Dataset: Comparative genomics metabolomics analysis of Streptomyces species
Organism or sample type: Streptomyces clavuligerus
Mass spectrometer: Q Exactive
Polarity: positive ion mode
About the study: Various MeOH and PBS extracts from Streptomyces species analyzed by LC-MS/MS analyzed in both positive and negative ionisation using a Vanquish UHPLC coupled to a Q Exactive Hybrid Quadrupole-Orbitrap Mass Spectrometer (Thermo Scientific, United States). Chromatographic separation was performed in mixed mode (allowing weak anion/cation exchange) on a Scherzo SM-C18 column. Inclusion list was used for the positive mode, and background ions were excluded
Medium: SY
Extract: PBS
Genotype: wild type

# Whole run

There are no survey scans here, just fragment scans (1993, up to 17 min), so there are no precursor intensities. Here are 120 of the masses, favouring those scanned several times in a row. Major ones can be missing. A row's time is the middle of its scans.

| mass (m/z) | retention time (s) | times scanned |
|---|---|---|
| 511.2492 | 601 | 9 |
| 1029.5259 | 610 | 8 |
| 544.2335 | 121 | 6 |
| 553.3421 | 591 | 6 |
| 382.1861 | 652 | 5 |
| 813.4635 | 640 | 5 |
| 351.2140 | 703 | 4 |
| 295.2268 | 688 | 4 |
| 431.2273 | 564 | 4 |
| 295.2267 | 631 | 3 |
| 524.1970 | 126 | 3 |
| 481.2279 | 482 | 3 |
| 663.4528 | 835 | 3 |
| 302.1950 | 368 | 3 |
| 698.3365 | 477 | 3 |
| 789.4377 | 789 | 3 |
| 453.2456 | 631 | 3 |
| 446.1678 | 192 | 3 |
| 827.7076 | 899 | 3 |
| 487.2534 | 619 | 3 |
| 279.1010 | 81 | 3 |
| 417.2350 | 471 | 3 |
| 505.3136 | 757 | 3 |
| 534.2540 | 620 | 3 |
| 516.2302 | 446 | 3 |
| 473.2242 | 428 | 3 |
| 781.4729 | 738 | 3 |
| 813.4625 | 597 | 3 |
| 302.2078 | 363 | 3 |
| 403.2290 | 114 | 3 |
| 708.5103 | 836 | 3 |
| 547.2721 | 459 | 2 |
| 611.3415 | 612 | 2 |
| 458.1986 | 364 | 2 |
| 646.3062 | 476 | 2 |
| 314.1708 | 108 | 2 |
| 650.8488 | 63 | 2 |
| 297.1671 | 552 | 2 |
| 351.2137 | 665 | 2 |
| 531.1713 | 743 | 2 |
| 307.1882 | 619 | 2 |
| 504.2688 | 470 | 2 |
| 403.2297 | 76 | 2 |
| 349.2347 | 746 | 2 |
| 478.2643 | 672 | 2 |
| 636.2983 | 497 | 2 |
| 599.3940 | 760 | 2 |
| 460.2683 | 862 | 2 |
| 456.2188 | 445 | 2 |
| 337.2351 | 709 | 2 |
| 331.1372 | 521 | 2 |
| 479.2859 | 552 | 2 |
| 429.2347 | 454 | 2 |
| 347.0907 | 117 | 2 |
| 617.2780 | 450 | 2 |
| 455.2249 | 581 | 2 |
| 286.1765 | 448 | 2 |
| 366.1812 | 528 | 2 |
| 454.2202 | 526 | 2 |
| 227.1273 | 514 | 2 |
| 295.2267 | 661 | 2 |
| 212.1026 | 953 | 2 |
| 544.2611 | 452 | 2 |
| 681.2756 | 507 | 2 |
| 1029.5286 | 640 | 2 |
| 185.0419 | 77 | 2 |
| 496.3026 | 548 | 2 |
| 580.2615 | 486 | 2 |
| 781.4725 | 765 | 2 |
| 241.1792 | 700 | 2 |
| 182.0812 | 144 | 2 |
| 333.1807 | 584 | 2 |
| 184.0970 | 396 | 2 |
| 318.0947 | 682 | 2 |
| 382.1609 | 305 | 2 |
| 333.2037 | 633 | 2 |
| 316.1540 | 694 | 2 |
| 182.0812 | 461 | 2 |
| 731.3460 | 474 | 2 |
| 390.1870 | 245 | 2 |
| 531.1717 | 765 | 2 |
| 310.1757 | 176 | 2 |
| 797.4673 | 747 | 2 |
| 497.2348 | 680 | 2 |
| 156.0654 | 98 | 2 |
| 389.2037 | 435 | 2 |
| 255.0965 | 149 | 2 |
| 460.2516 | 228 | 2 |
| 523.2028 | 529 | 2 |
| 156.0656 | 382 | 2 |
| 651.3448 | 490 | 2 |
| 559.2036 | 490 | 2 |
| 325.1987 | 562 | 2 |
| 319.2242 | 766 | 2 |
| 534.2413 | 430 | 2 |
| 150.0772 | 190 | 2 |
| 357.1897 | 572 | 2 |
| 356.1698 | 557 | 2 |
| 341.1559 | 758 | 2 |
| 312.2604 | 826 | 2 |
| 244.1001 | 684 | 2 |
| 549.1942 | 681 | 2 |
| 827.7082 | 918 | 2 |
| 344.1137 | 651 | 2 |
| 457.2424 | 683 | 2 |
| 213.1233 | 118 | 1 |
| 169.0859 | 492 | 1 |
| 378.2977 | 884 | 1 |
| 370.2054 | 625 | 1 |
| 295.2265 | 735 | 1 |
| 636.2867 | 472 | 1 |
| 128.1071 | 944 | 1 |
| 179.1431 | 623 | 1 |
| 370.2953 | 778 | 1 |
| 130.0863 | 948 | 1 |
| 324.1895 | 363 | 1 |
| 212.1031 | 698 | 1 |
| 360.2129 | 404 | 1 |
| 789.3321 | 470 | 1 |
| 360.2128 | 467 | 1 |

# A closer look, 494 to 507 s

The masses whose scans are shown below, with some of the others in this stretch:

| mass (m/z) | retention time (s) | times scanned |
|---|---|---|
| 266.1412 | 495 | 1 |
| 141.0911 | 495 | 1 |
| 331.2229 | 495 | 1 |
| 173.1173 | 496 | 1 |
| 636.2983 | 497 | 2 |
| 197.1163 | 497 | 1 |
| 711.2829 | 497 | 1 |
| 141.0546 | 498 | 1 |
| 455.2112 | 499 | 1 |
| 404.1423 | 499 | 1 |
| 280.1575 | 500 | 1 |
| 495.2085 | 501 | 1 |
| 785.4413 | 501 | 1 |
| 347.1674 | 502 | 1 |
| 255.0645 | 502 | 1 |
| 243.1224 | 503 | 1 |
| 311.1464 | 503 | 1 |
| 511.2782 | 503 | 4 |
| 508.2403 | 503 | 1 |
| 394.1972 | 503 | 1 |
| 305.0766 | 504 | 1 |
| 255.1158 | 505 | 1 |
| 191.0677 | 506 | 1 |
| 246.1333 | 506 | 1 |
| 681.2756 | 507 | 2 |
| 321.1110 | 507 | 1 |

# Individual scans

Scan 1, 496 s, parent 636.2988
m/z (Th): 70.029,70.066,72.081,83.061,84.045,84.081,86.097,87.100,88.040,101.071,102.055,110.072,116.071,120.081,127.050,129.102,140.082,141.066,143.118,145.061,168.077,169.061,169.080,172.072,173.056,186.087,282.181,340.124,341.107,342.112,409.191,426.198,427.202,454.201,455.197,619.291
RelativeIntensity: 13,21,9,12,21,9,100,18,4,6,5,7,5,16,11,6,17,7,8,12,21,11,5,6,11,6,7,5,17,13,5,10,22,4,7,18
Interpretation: Likely formula C28H41N7O10 ([M+H]+, ion C28H42N7O10+). Estimated probability 0.82.
Assigned peaks: m/z 70.029 C3H4NO+; m/z 70.066 C4H8N+; m/z 72.081 C4H10N+; m/z 83.061 C4H7N2+; m/z 84.045 C4H6NO+; m/z 84.081 C5H10N+; m/z 86.097 C5H12N+; m/z 88.040 C3H6NO2+; m/z 101.071 C4H9N2O+; m/z 102.055 C4H8NO2+; m/z 110.072 C5H8N3+; m/z 116.071 C5H10NO2+; m/z 120.081 C8H10N+; m/z 127.050 C5H7N2O2+; m/z 129.102 C6H13N2O+; m/z 140.082 C6H10N3O+; m/z 141.066 C6H9N2O2+; m/z 143.118 C7H15N2O+; m/z 145.061 C5H9N2O3+; m/z 168.077 C7H10N3O2+; m/z 169.061 C7H9N2O3+; m/z 172.072 C6H10N3O3+; m/z 173.056 C6H9N2O4+; m/z 186.087 C7H12N3O3+; m/z 282.181 C14H24N3O3+; m/z 340.124 C12H22NO10+; m/z 341.107 C25H13N2+; m/z 426.198 C18H28N5O7+

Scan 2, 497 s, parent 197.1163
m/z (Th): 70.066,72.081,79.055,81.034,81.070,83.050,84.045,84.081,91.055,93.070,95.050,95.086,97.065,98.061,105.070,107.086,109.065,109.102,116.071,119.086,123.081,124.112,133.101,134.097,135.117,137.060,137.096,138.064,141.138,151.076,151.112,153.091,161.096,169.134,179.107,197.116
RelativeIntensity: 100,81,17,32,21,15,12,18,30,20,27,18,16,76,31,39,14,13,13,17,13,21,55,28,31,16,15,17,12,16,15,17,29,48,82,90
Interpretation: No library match. No formula scored well. Precursor loses H2O to 179.107, 2 H2O to 161.096, C2H6O to 151.076, CH2O2 + H2O to 133.101. Fragments with one fitting formula: 151.112 C10H15O+, 151.076 C9H11O2+, 137.096 C9H13O+, 137.060 C8H9O2+, 135.117 C10H15+, 134.097 C9H12N+, 133.101 C10H13+, 124.112 C8H14N+, 123.081 C8H11O+, 119.086 C9H11+, 109.102 C8H13+, 109.065 C7H9O+, 107.086 C8H11+, 105.070 C8H9+, 97.065 C6H9O+, 95.086 C7H11+, 95.050 C6H7O+, 93.070 C7H9+, 91.055 C7H7+, 83.050 C5H7O+, 81.070 C6H9+, 81.034 C5H5O+, 79.055 C6H7+. Possible markers: 91.055 (benzyl or tropylium).

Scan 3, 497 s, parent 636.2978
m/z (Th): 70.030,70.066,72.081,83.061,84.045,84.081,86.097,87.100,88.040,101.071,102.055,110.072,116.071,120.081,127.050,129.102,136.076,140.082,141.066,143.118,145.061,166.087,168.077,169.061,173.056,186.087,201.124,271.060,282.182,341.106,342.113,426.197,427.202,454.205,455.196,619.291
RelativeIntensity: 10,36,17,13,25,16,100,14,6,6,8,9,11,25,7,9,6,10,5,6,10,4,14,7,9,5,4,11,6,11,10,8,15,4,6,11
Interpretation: Likely formula C28H41N7O10 ([M+H]+, ion C28H42N7O10+). Estimated probability 0.82.
Assigned peaks: m/z 70.030 C3H4NO+; m/z 70.066 C4H8N+; m/z 72.081 C4H10N+; m/z 83.061 C4H7N2+; m/z 84.045 C4H6NO+; m/z 84.081 C5H10N+; m/z 86.097 C5H12N+; m/z 88.040 C3H6NO2+; m/z 101.071 C4H9N2O+; m/z 102.055 C4H8NO2+; m/z 110.072 C5H8N3+; m/z 116.071 C5H10NO2+; m/z 120.081 C8H10N+; m/z 127.050 C5H7N2O2+; m/z 129.102 C6H13N2O+; m/z 136.076 C8H10NO+; m/z 140.082 C6H10N3O+; m/z 141.066 C6H9N2O2+; m/z 143.118 C7H15N2O+; m/z 145.061 C5H9N2O3+; m/z 168.077 C7H10N3O2+; m/z 169.061 C7H9N2O3+; m/z 173.056 C6H9N2O4+; m/z 186.087 C7H12N3O3+; m/z 201.124 C9H17N2O3+; m/z 282.182 C14H24N3O3+; m/z 341.106 C8H17N6O9+; m/z 342.113 C22H16NO3+

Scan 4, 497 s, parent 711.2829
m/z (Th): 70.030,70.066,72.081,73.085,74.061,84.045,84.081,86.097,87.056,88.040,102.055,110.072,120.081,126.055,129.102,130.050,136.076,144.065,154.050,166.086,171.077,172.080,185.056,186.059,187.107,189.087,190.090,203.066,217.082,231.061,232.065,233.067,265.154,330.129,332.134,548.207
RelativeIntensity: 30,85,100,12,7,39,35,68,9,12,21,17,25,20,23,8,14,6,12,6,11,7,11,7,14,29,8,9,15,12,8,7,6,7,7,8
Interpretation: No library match. No formula scored well. Fragments with one fitting formula: 171.077 C7H11N2O3+, 154.050 C7H8NO3+, 144.065 C6H10NO3+, 136.076 C8H10NO+, 130.050 C5H8NO3+, 129.102 C6H13N2O+, 126.055 C6H8NO2+, 120.081 C8H10N+, 110.072 C5H8N3+, 102.055 C4H8NO2+, 88.040 C3H6NO2+, 87.056 C3H7N2O+, 86.097 C5H12N+, 84.081 C5H10N+, 84.045 C4H6NO+, 74.061 C3H8NO+. Possible markers: 120.081 (phenylalanine immonium), 110.072 (histidine immonium), 86.097 (leucine or isoleucine immonium).

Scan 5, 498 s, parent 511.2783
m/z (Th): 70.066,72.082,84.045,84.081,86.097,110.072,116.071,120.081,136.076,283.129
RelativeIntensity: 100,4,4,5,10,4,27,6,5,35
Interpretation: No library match. No formula scored well. Fragments with one fitting formula: 120.081 C8H10N+, 116.071 C5H10NO2+, 86.097 C5H12N+, 84.081 C5H10N+.

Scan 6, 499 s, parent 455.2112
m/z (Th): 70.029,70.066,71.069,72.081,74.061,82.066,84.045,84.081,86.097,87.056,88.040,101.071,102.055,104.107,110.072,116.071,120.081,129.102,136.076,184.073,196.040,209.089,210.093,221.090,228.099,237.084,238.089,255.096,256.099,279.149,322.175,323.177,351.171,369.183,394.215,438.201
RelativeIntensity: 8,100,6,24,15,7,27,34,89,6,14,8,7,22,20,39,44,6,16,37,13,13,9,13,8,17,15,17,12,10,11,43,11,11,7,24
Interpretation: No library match. No formula scored well. Fragments with one fitting formula: 136.076 C8H10NO+, 129.102 C6H13N2O+, 120.081 C8H10N+, 116.071 C5H10NO2+, 110.072 C5H8N3+, 104.107 C5H14NO+, 102.055 C4H8NO2+, 101.071 C4H9N2O+, 88.040 C3H6NO2+, 87.056 C3H7N2O+, 86.097 C5H12N+, 84.081 C5H10N+, 84.045 C4H6NO+, 82.066 C5H8N+. Possible markers: 136.076 (tyrosine immonium), 120.081 (phenylalanine immonium), 110.072 (histidine immonium).

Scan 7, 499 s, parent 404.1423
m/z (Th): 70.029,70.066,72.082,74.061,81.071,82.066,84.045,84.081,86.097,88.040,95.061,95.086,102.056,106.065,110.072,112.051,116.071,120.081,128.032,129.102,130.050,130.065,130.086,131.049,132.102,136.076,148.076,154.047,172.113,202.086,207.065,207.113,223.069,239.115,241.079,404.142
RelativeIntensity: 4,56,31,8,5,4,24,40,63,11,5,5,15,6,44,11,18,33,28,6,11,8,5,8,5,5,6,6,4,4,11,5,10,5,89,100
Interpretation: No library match. No formula scored well. Fragments with one fitting formula: 148.076 C9H10NO+, 136.076 C8H10NO+, 132.102 C6H14NO2+, 130.086 C6H12NO2+, 130.065 C9H8N+, 130.050 C5H8NO3+, 129.102 C6H13N2O+, 120.081 C8H10N+, 116.071 C5H10NO2+, 112.051 C4H6N3O+, 110.072 C5H8N3+, 106.065 C7H8N+, 102.056 C4H8NO2+, 95.086 C7H11+, 95.061 C5H7N2+, 88.040 C3H6NO2+, 86.097 C5H12N+, 84.081 C5H10N+, 84.045 C4H6NO+, 81.071 C6H9+, 74.061 C3H8NO+. Possible markers: 120.081 (phenylalanine immonium), 110.072 (histidine immonium), 84.081 (lysine or pipecolate immonium).

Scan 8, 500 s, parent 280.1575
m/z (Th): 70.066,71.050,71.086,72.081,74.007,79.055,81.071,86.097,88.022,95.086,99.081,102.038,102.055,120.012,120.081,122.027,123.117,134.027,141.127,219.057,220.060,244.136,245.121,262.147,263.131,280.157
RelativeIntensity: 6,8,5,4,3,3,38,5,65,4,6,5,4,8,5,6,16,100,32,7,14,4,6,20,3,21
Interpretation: Likely formula C12H25NO4S ([M+H]+, ion C12H26NO4S+). Estimated probability 0.75.
Assigned peaks: m/z 70.066 C4H8N+; m/z 71.050 C4H7O+; m/z 71.086 C5H11+; m/z 72.081 C4H10N+; m/z 81.071 C6H9+; m/z 86.097 C5H12N+; m/z 88.022 C3H6NS+; m/z 95.086 C7H11+; m/z 99.081 C6H11O+; m/z 102.038 C4H8NS+; m/z 120.012 C3H6NO2S+; m/z 120.081 C8H10N+; m/z 122.027 C3H8NO2S+; m/z 123.117 C9H15+; m/z 134.027 C4H8NO2S+; m/z 141.127 C9H17O+; m/z 244.136 C12H22NO2S+; m/z 245.121 C12H21O3S+; m/z 262.147 C12H24NO3S+; m/z 280.157 precursor

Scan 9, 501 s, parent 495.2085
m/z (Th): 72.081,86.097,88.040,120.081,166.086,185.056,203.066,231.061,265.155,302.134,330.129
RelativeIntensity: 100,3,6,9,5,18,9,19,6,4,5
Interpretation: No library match. No formula scored well. Fragments with one fitting formula: 120.081 C8H10N+, 88.040 C3H6NO2+.

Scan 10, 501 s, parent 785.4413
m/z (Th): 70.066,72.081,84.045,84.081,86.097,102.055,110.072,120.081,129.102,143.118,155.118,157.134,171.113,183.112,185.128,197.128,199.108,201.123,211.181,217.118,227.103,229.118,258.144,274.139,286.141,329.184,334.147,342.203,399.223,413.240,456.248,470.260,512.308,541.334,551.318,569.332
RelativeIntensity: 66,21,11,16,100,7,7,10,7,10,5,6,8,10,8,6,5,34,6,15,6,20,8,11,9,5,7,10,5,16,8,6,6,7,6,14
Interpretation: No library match. No formula scored well. Fragments with one fitting formula: 171.113 C8H15N2O2+, 157.134 C8H17N2O+, 155.118 C8H15N2O+, 143.118 C7H15N2O+, 129.102 C6H13N2O+, 120.081 C8H10N+, 110.072 C5H8N3+, 102.055 C4H8NO2+, 86.097 C5H12N+, 84.081 C5H10N+, 84.045 C4H6NO+, 72.081 C4H10N+. Possible markers: 86.097 (leucine or isoleucine immonium), 84.081 (lysine or pipecolate immonium).

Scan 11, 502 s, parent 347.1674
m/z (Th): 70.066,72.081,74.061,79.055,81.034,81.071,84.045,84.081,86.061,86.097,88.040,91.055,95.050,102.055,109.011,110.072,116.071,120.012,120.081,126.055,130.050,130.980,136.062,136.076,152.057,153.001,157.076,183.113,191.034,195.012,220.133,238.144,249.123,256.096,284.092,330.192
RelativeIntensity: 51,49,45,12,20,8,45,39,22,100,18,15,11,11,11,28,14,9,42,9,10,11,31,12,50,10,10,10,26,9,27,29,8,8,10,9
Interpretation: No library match. No formula scored well. Fragments with one fitting formula: 136.076 C8H10NO+, 136.062 C5H6N5+, 130.050 C5H8NO3+, 126.055 C6H8NO2+, 120.081 C8H10N+, 116.071 C5H10NO2+, 110.072 C5H8N3+, 102.055 C4H8NO2+, 95.050 C6H7O+, 91.055 C7H7+, 88.040 C3H6NO2+, 86.097 C5H12N+, 86.061 C4H8NO+, 84.081 C5H10N+, 84.045 C4H6NO+, 81.071 C6H9+, 81.034 C5H5O+, 79.055 C6H7+. Possible markers: 136.062 (protonated adenine), 120.081 (phenylalanine immonium), 110.072 (histidine immonium).

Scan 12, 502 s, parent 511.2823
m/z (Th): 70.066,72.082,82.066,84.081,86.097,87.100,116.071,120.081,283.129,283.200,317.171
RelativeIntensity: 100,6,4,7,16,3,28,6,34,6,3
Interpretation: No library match. No formula scored well. Fragments with one fitting formula: 120.081 C8H10N+, 116.071 C5H10NO2+, 86.097 C5H12N+, 84.081 C5H10N+. Possible markers: 86.097 (leucine or isoleucine immonium).

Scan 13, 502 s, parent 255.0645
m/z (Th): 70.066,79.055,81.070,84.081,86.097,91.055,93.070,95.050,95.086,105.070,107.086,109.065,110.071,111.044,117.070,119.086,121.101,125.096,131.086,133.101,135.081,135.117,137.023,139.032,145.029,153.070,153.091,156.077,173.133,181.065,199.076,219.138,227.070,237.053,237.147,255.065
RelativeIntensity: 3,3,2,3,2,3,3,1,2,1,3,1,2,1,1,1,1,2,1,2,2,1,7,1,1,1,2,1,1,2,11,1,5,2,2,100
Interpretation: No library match. Tentative formulas, best first: C7H15N2O6S+ 0.19. Precursor loses CO to 227.070, C2H2O3 to 181.065. Fragments with one fitting formula: 135.081 C9H11O+, 131.086 C10H11+, 119.086 C9H11+, 117.070 C9H9+, 111.044 C6H7O2+, 110.071 C5H8N3+, 109.065 C7H9O+, 105.070 C8H9+, 95.086 C7H11+, 95.050 C6H7O+, 93.070 C7H9+, 91.055 C7H7+, 86.097 C5H12N+, 84.081 C5H10N+, 81.070 C6H9+, 79.055 C6H7+. Possible markers: 110.071 (histidine immonium), 91.055 (benzyl or tropylium), 86.097 (leucine or isoleucine immonium).

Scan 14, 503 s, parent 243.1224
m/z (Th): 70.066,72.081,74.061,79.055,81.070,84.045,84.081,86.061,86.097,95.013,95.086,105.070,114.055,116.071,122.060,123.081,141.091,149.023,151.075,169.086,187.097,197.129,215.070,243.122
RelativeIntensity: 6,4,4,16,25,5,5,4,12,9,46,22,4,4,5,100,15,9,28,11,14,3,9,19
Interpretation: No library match. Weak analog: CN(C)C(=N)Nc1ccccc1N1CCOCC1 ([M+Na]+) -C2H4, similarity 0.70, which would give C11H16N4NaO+. No formula scored well. Precursor loses C6H10O5 to 81.070. Fragments with one fitting formula: 141.091 C8H13O2+, 123.081 C8H11O+, 122.060 C7H8NO+, 105.070 C8H9+, 95.086 C7H11+, 95.013 C5H3O2+, 86.097 C5H12N+, 84.081 C5H10N+, 81.070 C6H9+, 79.055 C6H7+.

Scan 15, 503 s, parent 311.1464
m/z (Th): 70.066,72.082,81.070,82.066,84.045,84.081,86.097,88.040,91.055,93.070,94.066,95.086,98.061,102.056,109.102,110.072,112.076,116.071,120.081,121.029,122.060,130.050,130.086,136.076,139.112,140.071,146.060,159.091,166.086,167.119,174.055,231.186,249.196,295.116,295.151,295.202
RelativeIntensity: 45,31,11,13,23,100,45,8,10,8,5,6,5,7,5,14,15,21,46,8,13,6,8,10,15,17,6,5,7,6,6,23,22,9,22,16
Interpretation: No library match. No formula scored well. Fragments with one fitting formula: 146.060 C9H8NO+, 140.071 C7H10NO2+, 139.112 C9H15O+, 136.076 C8H10NO+, 130.086 C6H12NO2+, 130.050 C5H8NO3+, 122.060 C7H8NO+, 120.081 C8H10N+, 116.071 C5H10NO2+, 112.076 C6H10NO+, 110.072 C5H8N3+, 109.102 C8H13+, 102.056 C4H8NO2+, 98.061 C5H8NO+, 95.086 C7H11+, 94.066 C6H8N+, 93.070 C7H9+, 91.055 C7H7+, 88.040 C3H6NO2+, 86.097 C5H12N+, 84.081 C5H10N+, 84.045 C4H6NO+, 82.066 C5H8N+, 81.070 C6H9+. Possible markers: 120.081 (phenylalanine immonium), 86.097 (leucine or isoleucine immonium), 84.081 (lysine or pipecolate immonium).

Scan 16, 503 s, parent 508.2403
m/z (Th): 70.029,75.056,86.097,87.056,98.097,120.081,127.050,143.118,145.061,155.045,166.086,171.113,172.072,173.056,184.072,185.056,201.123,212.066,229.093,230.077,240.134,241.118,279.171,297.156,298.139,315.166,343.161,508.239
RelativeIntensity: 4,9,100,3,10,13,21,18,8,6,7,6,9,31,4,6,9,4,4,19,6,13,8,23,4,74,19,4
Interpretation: Likely formula C23H33N5O8 ([M+H]+, ion C23H34N5O8+). Estimated probability 0.81.
Assigned peaks: m/z 70.029 C3H4NO+; m/z 75.056 C2H7N2O+; m/z 86.097 C5H12N+; m/z 98.097 C6H12N+; m/z 120.081 C8H10N+; m/z 127.050 C5H7N2O2+; m/z 143.118 C7H15N2O+; m/z 145.061 C5H9N2O3+; m/z 155.045 C6H7N2O3+; m/z 166.086 C9H12NO2+; m/z 171.113 C8H15N2O2+; m/z 172.072 C6H10N3O3+; m/z 173.056 C6H9N2O4+; m/z 185.056 C7H9N2O4+; m/z 201.123 C9H17N2O3+; m/z 212.066 C8H10N3O4+; m/z 230.077 C8H12N3O5+; m/z 240.134 C11H18N3O3+; m/z 241.118 C11H17N2O4+; m/z 279.171 C15H23N2O3+; m/z 315.166 C13H23N4O5+; m/z 343.161 C14H23N4O6+; m/z 508.239 precursor

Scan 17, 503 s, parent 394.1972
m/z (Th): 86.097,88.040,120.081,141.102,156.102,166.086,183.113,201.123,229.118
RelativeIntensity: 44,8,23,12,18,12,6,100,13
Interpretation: [M+H]+ of C19H27N3O6; a weak lead is Asp-Ile-Phe, CCC(C)C(NC(=O)C(N)CC(=O)O)C(=O)NC(Cc1ccccc1)C(=O)O or something close to it. Estimated probability 0.52. Likely class: Polypeptides.
Assigned peaks: m/z 86.097 C5H12N+; m/z 88.040 C3H6NO2+; m/z 120.081 C8H10N+; m/z 141.102 C7H13N2O+; m/z 156.102 C8H14NO2+; m/z 166.086 C9H12NO2+; m/z 183.113 C9H15N2O2+; m/z 201.123 C9H17N2O3+; m/z 229.118 C10H17N2O4+

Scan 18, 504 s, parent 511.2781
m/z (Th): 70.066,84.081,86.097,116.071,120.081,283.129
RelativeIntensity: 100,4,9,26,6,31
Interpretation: Tentative composition C24H39N4O8+. This scan alone may not settle the call. Estimated probability 0.51.
Assigned peaks: m/z 70.066 C4H8N+; m/z 86.097 C5H12N+; m/z 116.071 C5H10NO2+; m/z 120.081 C8H10N+; m/z 283.129 C13H19N2O5+

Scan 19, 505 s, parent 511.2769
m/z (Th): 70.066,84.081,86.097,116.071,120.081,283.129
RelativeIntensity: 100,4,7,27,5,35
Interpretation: Likely formula C24H38N4O8 ([M+H]+, ion C24H39N4O8+). This scan alone may not settle the call. Estimated probability 0.79.
Assigned peaks: m/z 70.066 C4H8N+; m/z 86.097 C5H12N+; m/z 116.071 C5H10NO2+; m/z 120.081 C8H10N+; m/z 283.129 C13H19N2O5+

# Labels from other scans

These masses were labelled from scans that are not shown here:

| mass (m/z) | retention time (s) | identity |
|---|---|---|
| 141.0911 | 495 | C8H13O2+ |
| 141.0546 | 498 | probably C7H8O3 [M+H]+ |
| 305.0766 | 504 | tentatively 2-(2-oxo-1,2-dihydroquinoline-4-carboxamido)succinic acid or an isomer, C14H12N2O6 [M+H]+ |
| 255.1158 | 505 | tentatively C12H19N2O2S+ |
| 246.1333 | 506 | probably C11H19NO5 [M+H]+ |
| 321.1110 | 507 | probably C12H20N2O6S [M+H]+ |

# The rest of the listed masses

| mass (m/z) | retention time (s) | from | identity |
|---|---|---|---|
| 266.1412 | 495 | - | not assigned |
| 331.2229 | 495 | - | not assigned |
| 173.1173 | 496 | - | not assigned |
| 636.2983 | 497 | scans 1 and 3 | probably C28H41N7O10 [M+H]+ |
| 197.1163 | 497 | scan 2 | not assigned |
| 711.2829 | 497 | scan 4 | not assigned |
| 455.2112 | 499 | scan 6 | not assigned |
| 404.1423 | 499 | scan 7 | not assigned |
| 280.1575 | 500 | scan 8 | probably C12H25NO4S [M+H]+ |
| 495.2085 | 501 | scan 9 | not assigned |
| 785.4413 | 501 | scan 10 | not assigned |
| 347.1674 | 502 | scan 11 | not assigned |
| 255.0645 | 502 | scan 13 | not assigned |
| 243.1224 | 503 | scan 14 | not assigned |
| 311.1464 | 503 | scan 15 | not assigned |
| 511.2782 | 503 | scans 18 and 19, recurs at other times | probably C24H38N4O8 [M+H]+ (perhaps background, or a peak's tail) |
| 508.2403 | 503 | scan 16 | probably C23H33N5O8 [M+H]+ |
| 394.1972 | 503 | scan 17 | tentatively Asp-Ile-Phe or an isomer, C19H27N3O6 [M+H]+ |
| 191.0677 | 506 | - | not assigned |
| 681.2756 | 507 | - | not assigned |